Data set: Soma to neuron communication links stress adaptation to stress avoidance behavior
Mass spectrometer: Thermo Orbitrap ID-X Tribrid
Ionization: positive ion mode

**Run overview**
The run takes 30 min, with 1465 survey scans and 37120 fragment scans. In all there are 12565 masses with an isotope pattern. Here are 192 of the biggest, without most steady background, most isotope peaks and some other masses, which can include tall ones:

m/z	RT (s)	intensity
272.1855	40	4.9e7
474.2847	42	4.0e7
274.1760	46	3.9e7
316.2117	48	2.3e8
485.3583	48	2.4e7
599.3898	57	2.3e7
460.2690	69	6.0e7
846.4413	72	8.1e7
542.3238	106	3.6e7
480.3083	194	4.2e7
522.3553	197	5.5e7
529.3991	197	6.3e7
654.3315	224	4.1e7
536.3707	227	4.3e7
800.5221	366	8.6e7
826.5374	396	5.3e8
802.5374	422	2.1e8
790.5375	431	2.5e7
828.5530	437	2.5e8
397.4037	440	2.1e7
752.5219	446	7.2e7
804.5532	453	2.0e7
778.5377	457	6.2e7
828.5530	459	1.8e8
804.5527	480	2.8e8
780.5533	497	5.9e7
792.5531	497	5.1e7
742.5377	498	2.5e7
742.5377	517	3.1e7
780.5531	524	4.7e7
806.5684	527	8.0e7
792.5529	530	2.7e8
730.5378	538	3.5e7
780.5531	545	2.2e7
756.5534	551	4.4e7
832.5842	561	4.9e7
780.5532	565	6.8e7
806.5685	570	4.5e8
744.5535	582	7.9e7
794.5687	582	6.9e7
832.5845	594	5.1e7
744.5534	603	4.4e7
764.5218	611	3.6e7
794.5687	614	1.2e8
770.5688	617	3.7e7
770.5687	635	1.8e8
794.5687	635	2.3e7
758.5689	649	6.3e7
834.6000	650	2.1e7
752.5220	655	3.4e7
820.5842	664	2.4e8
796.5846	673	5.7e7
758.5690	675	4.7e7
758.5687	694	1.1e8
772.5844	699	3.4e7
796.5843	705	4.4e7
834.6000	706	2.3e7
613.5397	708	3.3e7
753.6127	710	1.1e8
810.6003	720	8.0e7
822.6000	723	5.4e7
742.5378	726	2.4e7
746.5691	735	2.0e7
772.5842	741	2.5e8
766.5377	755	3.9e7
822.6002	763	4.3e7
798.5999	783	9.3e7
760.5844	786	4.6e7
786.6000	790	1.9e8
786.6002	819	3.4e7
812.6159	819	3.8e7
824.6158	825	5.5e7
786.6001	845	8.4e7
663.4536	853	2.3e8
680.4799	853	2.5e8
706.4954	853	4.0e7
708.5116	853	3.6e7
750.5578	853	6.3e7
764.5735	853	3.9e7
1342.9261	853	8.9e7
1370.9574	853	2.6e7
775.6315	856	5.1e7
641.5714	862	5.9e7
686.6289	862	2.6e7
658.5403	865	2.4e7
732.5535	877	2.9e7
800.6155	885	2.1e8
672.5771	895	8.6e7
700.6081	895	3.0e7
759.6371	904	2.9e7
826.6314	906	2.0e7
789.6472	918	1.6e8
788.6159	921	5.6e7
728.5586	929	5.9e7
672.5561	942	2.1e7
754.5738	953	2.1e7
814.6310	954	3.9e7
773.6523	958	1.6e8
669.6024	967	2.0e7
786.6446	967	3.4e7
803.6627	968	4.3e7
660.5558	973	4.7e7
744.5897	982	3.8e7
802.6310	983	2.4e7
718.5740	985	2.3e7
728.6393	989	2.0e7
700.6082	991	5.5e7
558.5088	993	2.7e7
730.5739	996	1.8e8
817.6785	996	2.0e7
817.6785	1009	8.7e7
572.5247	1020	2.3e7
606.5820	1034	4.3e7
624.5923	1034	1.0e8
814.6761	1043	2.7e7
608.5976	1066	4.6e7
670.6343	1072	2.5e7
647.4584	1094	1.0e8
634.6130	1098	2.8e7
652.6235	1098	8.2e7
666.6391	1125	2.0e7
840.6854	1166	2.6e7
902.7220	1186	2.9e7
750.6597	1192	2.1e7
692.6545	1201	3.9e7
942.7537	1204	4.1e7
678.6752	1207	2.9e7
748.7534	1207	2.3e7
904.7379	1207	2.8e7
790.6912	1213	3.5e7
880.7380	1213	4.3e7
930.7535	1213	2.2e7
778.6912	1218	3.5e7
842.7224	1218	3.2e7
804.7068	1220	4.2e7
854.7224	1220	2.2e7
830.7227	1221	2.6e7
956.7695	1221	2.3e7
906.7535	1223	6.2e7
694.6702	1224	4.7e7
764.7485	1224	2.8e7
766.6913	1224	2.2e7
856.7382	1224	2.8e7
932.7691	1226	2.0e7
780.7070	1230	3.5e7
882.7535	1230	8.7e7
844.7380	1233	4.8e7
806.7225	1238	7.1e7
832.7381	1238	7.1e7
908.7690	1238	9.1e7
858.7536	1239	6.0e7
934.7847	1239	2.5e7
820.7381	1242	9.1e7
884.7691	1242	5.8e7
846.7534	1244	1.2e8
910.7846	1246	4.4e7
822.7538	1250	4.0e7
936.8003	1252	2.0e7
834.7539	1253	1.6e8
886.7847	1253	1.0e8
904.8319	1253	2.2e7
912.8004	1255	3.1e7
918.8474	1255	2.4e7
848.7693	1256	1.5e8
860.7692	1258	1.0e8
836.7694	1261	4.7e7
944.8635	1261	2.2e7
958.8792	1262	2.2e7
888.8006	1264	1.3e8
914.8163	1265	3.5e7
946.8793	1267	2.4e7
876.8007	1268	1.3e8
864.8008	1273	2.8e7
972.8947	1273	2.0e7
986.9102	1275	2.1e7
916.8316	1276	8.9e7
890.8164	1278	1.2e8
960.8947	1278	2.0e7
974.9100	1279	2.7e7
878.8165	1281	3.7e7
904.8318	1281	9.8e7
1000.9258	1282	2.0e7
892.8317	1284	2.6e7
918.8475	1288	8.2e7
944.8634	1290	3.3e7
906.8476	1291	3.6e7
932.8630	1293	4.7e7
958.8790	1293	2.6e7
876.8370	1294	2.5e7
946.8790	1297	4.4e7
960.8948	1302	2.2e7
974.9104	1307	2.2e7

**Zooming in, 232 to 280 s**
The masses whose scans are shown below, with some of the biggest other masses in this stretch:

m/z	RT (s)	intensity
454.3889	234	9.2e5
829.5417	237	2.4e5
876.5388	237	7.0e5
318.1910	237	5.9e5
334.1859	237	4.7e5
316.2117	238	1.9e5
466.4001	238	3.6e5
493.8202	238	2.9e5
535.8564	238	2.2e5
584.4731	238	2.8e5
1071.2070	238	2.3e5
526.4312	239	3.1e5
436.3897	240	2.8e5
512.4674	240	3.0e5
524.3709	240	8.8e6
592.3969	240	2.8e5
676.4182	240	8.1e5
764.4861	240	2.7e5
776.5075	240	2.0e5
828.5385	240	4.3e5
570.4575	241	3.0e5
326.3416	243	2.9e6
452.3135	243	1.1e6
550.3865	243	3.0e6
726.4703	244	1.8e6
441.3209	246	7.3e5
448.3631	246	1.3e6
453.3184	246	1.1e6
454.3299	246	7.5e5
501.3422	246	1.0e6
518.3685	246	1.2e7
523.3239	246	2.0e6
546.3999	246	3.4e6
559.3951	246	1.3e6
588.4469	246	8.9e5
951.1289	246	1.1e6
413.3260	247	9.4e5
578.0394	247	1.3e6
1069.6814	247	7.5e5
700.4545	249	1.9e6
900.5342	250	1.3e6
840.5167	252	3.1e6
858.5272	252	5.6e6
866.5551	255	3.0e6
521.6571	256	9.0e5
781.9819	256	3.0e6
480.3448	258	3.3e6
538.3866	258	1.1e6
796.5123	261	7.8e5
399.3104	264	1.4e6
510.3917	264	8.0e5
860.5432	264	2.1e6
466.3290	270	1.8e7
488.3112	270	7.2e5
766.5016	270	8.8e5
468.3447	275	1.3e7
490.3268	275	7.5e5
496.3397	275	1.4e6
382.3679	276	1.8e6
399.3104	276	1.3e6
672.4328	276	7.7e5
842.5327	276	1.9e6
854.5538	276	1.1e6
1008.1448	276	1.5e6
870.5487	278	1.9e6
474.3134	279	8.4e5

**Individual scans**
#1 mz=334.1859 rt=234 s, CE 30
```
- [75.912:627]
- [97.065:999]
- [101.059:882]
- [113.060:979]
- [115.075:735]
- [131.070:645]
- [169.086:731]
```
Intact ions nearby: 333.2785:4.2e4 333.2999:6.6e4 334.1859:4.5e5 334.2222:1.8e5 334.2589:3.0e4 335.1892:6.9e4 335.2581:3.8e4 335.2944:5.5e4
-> Ion C15H28NO7+, likely [M+NH4]+ of C15H24O7; structure open. Estimated probability 0.78.
Annotated peaks: 97.065 C6H9O+ | 101.059 C5H9O2+ | 113.060 C6H9O2+ | 115.075 C6H11O2+ | 131.070 C6H11O3+ | 169.086 C9H13O3+

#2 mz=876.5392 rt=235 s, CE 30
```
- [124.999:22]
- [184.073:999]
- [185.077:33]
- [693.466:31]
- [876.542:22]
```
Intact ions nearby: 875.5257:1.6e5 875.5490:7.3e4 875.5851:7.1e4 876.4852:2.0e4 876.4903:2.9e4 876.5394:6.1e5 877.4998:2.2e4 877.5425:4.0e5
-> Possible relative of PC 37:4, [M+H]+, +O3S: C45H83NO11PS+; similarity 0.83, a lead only.

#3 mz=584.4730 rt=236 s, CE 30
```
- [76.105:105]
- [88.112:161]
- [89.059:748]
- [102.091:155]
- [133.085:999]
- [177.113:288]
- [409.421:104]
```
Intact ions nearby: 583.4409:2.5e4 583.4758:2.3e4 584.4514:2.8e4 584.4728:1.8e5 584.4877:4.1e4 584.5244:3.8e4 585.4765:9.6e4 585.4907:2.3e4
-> Tentatively CCCCCCCCCCCCCCOCCOCCOCCOCCOCCOCCOCCOCCO or a related isomer (C30H62O9, [M+NH4]+). Estimated probability 0.58. Class: Organooxygen compounds.
Annotated peaks: 89.059 C4H9O2+ | 133.085 C6H13O3+ | 177.113 C8H17O4+

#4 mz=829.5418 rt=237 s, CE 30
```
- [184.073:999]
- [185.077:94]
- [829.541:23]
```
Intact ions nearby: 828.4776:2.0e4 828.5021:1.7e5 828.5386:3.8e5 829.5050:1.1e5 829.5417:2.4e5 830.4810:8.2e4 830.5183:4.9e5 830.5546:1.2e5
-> Ion formula probably C44H79NO11P+. Estimated probability 0.74. Class: Glycerophospholipids. What was isolated is the M+1 isotope of that ion.

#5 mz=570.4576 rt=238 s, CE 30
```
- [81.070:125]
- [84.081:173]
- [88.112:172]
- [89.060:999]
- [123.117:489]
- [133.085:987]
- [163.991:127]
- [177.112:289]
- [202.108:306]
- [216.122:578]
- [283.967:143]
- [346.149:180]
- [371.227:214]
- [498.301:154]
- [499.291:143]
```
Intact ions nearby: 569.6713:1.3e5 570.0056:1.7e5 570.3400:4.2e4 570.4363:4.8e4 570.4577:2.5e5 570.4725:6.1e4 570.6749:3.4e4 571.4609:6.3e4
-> Ion formula C29H64NO9+; adduct and structure open. Estimated probability 0.95. Class: Organooxygen compounds. A better scan would help confirm this. The spectrum may be mixed.
Annotated peaks: 81.070 C6H9+ | 89.060 C4H9O2+ | 123.117 C9H15+ | 133.085 C6H13O3+ | 177.112 C8H17O4+ | 202.108 C9H16NO4+ | 216.122 C10H18NO4+ | 371.227 C16H35O9+

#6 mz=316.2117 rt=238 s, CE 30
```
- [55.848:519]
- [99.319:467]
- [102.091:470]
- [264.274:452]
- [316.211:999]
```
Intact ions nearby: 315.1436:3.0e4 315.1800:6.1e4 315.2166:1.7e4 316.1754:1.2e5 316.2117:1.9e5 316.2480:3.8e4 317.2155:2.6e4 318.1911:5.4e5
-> Ion formula probably C16H30NO5+. A better scan would help confirm this.

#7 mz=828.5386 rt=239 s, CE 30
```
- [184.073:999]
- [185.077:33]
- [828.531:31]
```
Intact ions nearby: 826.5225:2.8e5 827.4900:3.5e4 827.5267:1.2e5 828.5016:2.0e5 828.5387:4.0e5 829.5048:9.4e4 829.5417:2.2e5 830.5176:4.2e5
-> Tentatively CCCCCC=CCC1C(=CC2OC2CCCC(=O)OC(COC(=O)CCCCCCCCCCCCCCC)COP(=O)([O-])OCC[N+](C)(C)C)C(=O)CC1O or a related isomer (C44H78NO11P, [M+H]+). Estimated probability 0.50. Class: Glycerophospholipids.
Possible structures for C44H78NO11P [M+H]+ (probability): CCCCCC=CCC1C(=CC2OC2CCCC(=O)OC(COC(=O)CCCCCCCCCCCCCCC)COP(=O)([O-])OCC[N+](C)(C)C)C(=O)CC1O: 0.41 | CCCCCCC=CCCCCCCCC(=O)OCC(COP(=O)([O-])OCC[N+](C)(C)C)OC(=O)CCCC=CCC1C(=O)CC(O)C1C=CC(O)CCCCC: 0.03 | none of these: 0.56
Annotated peaks: 184.073 C5H15NO4P+ | 828.531 precursor

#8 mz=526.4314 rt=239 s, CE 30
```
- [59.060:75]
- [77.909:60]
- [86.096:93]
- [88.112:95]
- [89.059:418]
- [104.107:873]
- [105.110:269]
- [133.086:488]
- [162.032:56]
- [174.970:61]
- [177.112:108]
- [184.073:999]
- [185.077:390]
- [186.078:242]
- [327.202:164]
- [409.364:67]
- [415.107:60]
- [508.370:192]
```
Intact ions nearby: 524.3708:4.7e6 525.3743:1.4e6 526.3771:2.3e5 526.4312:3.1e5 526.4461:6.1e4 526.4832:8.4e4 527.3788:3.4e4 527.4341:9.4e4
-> By mass alone: 133.086 C6H13O3+, 104.107 C5H14NO+, 89.059 C4H9O2+, 88.112 C5H14N+, 86.096 C5H12N+, 59.060 C2H7N2+. The spectrum may be mixed.

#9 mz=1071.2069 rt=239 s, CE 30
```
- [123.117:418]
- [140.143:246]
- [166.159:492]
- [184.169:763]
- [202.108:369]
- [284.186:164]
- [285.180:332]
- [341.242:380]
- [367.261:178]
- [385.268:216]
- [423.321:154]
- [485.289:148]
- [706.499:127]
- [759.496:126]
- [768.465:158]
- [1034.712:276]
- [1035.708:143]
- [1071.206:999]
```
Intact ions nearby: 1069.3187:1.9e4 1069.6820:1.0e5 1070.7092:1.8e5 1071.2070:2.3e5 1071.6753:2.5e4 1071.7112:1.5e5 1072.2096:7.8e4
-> By mass alone: 166.159 C11H20N+, 140.143 C9H18N+, 123.117 C9H15+. The spectrum may be mixed.

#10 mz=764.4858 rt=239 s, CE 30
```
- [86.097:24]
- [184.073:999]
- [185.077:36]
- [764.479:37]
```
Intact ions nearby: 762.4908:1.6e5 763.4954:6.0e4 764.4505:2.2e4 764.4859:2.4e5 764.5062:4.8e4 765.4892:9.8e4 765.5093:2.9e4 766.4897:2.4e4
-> Ion formula probably C42H71NO9P+. Another ion of the same compound would help confirm this. Estimated probability 0.62.
Annotated peaks: 184.073 C5H15NO4P+ | 764.479 precursor

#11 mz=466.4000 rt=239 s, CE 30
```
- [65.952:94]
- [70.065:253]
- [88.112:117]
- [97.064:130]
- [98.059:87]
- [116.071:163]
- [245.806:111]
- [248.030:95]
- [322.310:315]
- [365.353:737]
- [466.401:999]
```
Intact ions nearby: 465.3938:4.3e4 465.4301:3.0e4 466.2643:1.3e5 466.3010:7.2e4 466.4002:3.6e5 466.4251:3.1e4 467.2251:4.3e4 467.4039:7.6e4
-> By mass alone: 116.071 C5H10NO2+, 98.059 C5H8NO+, 97.064 C6H9O+, 88.112 C5H14N+, 70.065 C4H8N+.

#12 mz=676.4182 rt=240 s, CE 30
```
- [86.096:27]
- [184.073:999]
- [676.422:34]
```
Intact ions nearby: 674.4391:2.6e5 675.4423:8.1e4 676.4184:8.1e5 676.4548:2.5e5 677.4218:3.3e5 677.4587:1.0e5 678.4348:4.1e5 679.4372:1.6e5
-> Likely the lipid PC 26:3;O2 (C34H62NO10P, [M+H]+). Estimated probability 0.87.
Annotated peaks: 184.073 C5H15NO4P+ | 676.422 precursor

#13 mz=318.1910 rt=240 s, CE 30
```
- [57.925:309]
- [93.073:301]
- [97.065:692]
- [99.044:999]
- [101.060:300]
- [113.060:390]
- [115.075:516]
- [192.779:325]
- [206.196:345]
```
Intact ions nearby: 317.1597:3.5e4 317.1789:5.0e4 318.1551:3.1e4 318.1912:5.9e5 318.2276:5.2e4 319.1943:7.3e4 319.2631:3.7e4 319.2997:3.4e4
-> Ion formula probably C15H28NO6+. Estimated probability 0.87.
Annotated peaks: 97.065 C6H9O+ | 99.044 C5H7O2+ | 101.060 C5H9O2+ | 113.060 C6H9O2+ | 115.075 C6H11O2+

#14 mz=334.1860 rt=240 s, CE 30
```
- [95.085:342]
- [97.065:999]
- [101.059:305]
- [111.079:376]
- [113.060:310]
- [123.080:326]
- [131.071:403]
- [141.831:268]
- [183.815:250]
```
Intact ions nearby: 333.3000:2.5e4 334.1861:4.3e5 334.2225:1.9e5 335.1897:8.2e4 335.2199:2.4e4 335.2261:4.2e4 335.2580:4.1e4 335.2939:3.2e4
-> Ion C15H28NO7+, likely [M+NH4]+ of C15H24O7; structure open. Estimated probability 0.76.
Annotated peaks: 95.085 C7H11+ | 97.065 C6H9O+ | 101.059 C5H9O2+ | 111.079 C7H11O+ | 113.060 C6H9O2+ | 123.080 C8H11O+ | 131.071 C6H11O3+

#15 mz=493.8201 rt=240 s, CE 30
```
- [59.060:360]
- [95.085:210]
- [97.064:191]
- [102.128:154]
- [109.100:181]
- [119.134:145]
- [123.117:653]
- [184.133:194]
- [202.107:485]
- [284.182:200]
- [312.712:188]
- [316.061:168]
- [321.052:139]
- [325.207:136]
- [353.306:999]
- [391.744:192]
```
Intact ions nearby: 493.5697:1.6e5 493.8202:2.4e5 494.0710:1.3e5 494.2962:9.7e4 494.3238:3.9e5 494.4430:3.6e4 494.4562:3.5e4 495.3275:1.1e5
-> By mass alone: 123.117 C9H15+, 102.128 C6H16N+, 97.064 C6H9O+, 95.085 C7H11+, 59.060 C2H7N2+. The spectrum may be mixed.

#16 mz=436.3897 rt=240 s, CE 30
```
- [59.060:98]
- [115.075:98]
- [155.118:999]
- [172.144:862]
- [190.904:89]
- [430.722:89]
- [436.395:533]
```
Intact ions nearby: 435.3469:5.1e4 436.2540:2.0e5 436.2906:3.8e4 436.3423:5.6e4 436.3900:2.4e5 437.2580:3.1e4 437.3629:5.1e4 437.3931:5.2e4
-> Candidate ion formulas, none certain: C26H50N3O2+, score 0.76. Top candidate: [M+H]+ of C26H49N3O2. If C26H50N3O2+: assigned ions: 172.144 C8H18N3O+, 155.118 C8H15N2O+, 115.075 C6H11O2+, 59.060 C2H7N2+. The spectrum may be mixed.

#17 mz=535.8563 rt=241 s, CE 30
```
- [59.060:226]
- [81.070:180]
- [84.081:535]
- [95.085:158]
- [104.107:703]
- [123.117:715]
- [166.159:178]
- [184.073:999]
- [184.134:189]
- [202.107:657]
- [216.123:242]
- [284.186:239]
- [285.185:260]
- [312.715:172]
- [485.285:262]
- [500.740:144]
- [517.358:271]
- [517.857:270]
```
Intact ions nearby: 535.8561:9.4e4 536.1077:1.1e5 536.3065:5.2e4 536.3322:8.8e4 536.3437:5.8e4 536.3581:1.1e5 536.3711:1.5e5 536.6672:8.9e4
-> By mass alone: 166.159 C11H20N+, 123.117 C9H15+, 104.107 C5H14NO+, 95.085 C7H11+, 84.081 C5H10N+, 81.070 C6H9+, 59.060 C2H7N2+. The spectrum may be mixed.

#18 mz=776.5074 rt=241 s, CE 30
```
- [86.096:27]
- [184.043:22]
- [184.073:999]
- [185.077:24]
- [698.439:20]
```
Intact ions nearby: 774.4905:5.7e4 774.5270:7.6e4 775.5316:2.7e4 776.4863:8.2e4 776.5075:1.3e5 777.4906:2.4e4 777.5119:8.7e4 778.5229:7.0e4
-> Ion formula probably C40H75NO11P+. Estimated probability 0.64. Class: Glycerophospholipids.
Possible structures for C40H74NO11P [M+H]+ (probability): CCCCCCCCCCCCCC(=O)OCC(COP(=O)([O-])OCC[N+](C)(C)C)OC(=O)CC=CCC1C(O)CC(O)C1C=CC(O)CCCCC: 0.07 | CCCCCCCCCCCCCC(=O)OC(COC(=O)CC=CCC1C(O)CC(O)C1C=CC(O)CCCCC)COP(=O)([O-])OCC[N+](C)(C)C: 0.05 | none of these: 0.88
Annotated peaks: 184.073 C5H15NO4P+

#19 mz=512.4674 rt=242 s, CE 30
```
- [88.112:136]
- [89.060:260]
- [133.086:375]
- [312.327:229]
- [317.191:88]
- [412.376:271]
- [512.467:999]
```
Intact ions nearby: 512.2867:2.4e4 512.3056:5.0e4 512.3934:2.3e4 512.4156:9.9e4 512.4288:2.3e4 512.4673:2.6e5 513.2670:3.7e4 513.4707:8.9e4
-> Ion formula probably C31H62NO4+. Estimated probability 0.62. The spectrum may be mixed.
Annotated peaks: 88.112 C5H14N+ | 412.376 C25H50NO3+ | 512.467 precursor

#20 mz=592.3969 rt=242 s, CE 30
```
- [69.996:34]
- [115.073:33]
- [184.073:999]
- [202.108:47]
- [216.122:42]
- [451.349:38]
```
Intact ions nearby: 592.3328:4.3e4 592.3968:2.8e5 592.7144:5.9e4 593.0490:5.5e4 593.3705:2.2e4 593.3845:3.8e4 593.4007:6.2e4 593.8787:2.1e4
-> Likely the lipid PC 22:1 (C30H58NO8P, [M+H]+). Estimated probability 0.84.
Annotated peaks: 184.073 C5H15NO4P+ | 202.108 C9H16NO4+ | 216.122 C10H18NO4+

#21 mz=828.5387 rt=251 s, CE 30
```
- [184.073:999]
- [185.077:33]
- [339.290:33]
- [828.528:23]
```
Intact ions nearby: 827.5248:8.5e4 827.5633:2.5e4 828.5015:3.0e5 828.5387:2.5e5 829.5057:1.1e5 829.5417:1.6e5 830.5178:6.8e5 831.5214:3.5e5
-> Tentatively CCCCCC=CCC1C(=CC2OC2CCCC(=O)OC(COC(=O)CCCCCCCCCCCCCCC)COP(=O)([O-])OCC[N+](C)(C)C)C(=O)CC1O or a related isomer (C44H78NO11P, [M+H]+). Estimated probability 0.50. Class: Glycerophospholipids. The spectrum may be mixed.
Possible structures for C44H78NO11P [M+H]+ (probability): CCCCCC=CCC1C(=CC2OC2CCCC(=O)OC(COC(=O)CCCCCCCCCCCCCCC)COP(=O)([O-])OCC[N+](C)(C)C)C(=O)CC1O: 0.41 | CCCCCCC=CCCCCCCCC(=O)OCC(COP(=O)([O-])OCC[N+](C)(C)C)OC(=O)CCCC=CCC1C(=O)CC(O)C1C=CC(O)CCCCC: 0.03 | none of these: 0.56
Annotated peaks: 184.073 C5H15NO4P+ | 828.528 precursor

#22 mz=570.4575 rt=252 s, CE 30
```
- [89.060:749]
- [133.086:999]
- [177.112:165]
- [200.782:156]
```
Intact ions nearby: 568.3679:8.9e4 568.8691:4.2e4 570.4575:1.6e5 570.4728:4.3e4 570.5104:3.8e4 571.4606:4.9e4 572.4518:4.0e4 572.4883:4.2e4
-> Ion formula probably C29H64NO9+. Estimated probability 0.71.
Annotated peaks: 89.060 C4H9O2+ | 133.086 C6H13O3+ | 177.112 C8H17O4+

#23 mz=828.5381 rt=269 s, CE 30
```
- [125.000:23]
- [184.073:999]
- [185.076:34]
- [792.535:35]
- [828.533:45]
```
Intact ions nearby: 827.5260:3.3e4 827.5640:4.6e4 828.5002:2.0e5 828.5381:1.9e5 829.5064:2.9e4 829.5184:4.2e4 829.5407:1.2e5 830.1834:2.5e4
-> Ion C44H79NO11P+, likely [M+H]+ of C44H78NO11P; structure open. Estimated probability 0.75. Class: Glycerophospholipids. The spectrum may be mixed.
Possible structures for C44H78NO11P [M+H]+ (probability): CCCCCC=CCC1C(=CC2OC2CCCC(=O)OC(COC(=O)CCCCCCCCCCCCCCC)COP(=O)([O-])OCC[N+](C)(C)C)C(=O)CC1O: 0.41 | CCCCCCC=CCCCCCCCC(=O)OCC(COP(=O)([O-])OCC[N+](C)(C)C)OC(=O)CCCC=CCC1C(=O)CC(O)C1C=CC(O)CCCCC: 0.03 | none of these: 0.56
Annotated peaks: 184.073 C5H15NO4P+ | 828.533 precursor

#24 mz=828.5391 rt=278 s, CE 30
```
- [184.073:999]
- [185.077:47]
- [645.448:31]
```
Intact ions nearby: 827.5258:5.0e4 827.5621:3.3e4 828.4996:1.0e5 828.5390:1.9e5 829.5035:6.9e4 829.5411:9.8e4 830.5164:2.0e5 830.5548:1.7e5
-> Ion C44H79NO11P+, likely [M+H]+ of C44H78NO11P; structure open. Estimated probability 0.75. Class: Glycerophospholipids.
Possible structures for C44H78NO11P [M+H]+ (probability): CCCCCC=CCC1C(=CC2OC2CCCC(=O)OC(COC(=O)CCCCCCCCCCCCCCC)COP(=O)([O-])OCC[N+](C)(C)C)C(=O)CC1O: 0.41 | CCCCCCC=CCCCCCCCC(=O)OCC(COP(=O)([O-])OCC[N+](C)(C)C)OC(=O)CCCC=CCC1C(=O)CC(O)C1C=CC(O)CCCCC: 0.03 | none of these: 0.56
Annotated peaks: 184.073 C5H15NO4P+

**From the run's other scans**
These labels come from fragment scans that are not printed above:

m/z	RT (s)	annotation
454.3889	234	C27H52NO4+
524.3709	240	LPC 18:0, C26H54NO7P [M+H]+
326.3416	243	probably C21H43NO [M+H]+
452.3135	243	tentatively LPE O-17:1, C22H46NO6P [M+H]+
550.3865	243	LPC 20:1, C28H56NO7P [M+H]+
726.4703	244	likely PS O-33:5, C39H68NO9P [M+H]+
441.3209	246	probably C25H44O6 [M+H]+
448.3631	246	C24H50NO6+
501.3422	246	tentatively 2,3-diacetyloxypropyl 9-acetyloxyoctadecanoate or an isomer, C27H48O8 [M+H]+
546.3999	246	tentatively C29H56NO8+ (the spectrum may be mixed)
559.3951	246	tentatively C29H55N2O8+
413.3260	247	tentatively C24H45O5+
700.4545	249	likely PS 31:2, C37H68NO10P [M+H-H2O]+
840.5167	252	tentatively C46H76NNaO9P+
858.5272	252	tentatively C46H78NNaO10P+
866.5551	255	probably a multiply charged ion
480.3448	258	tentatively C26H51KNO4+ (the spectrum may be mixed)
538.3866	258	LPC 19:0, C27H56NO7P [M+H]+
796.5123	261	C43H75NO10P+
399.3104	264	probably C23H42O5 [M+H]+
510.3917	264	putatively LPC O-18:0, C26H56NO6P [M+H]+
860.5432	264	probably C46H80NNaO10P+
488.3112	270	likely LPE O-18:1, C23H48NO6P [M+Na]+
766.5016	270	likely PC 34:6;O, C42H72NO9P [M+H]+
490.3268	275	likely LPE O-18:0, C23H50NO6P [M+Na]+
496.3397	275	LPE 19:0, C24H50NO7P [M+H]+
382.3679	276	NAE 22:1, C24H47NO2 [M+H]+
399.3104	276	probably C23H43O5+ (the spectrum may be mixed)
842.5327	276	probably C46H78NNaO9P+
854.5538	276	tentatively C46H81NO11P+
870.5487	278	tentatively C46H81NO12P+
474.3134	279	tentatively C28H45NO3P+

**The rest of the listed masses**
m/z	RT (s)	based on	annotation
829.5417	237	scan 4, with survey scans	probably an isotope peak of 828.5385
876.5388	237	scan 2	unknown
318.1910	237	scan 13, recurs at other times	tentatively C15H28NO6+ (perhaps background, or a peak's tail)
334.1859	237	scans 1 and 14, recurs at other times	probably C15H24O7 [M+NH4]+ (perhaps background, or a peak's tail)
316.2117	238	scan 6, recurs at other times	tentatively C16H30NO5+ (perhaps background, or a peak's tail)
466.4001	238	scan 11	unknown
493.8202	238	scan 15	unknown
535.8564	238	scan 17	unknown
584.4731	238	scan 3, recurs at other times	tentatively CCCCCCCCCCCCCCOCCOCCOCCOCCOCCOCCOCCOCCO or an isomer, C30H62O9 [M+NH4]+, usually a lab contaminant (perhaps background, or a peak's tail)
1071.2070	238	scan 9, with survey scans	probably an isotope peak of 1070.7089
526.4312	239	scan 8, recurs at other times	unknown (perhaps background, or a peak's tail)
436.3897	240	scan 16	unknown
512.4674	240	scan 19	tentatively C31H62NO4+ (the spectrum may be mixed)
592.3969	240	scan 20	likely PC 22:1, C30H58NO8P [M+H]+
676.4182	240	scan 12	likely PC 26:3;O2, C34H62NO10P [M+H]+
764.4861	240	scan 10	tentatively C42H71NO9P+
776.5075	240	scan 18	tentatively C40H75NO11P+
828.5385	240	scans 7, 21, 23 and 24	tentatively CCCCCC=CCC1C(=CC2OC2CCCC(=O)OC(COC(=O)CCCCCCCCCCCCCCC)COP(=O)([O-])OCC[N+](C)(C)C)C(=O)CC1O or an isomer, C44H78NO11P [M+H]+
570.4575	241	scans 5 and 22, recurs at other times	probably C29H64NO9+ (the spectrum may be mixed) (perhaps background, or a peak's tail)
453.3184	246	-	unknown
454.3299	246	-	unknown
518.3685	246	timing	probably [M+NH4]+ of the molecule that gives 501.3422 (C27H48O8)
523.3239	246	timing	probably [M+Na]+ of the molecule that gives 501.3422 (C27H48O8)
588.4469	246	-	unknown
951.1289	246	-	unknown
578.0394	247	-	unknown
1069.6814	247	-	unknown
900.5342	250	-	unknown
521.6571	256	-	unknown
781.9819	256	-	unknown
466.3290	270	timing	probably [M+H]+ of the molecule that gives 488.3112 (likely LPE O-18:1)
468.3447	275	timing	probably [M+H]+ of the molecule that gives 490.3268 (likely LPE O-18:0)
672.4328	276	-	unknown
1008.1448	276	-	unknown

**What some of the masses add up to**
- At 246 s, 3 masses probably come from one molecule, tentatively 2,3-diacetyloxypropyl 9-acetyloxyoctadecanoate or an isomer (C27H48O8): 501.3422 [M+H]+, 523.3239 [M+Na]+ and 518.3685 [M+NH4]+.
- At 270 s, 2 masses probably come from one molecule, likely LPE O-18:1 (C23H48NO6P): 488.3112 [M+Na]+ and 466.3290 [M+H]+.
- At 275 s, 2 masses probably come from one molecule, likely LPE O-18:0 (C23H50NO6P): 490.3268 [M+Na]+ and 468.3447 [M+H]+.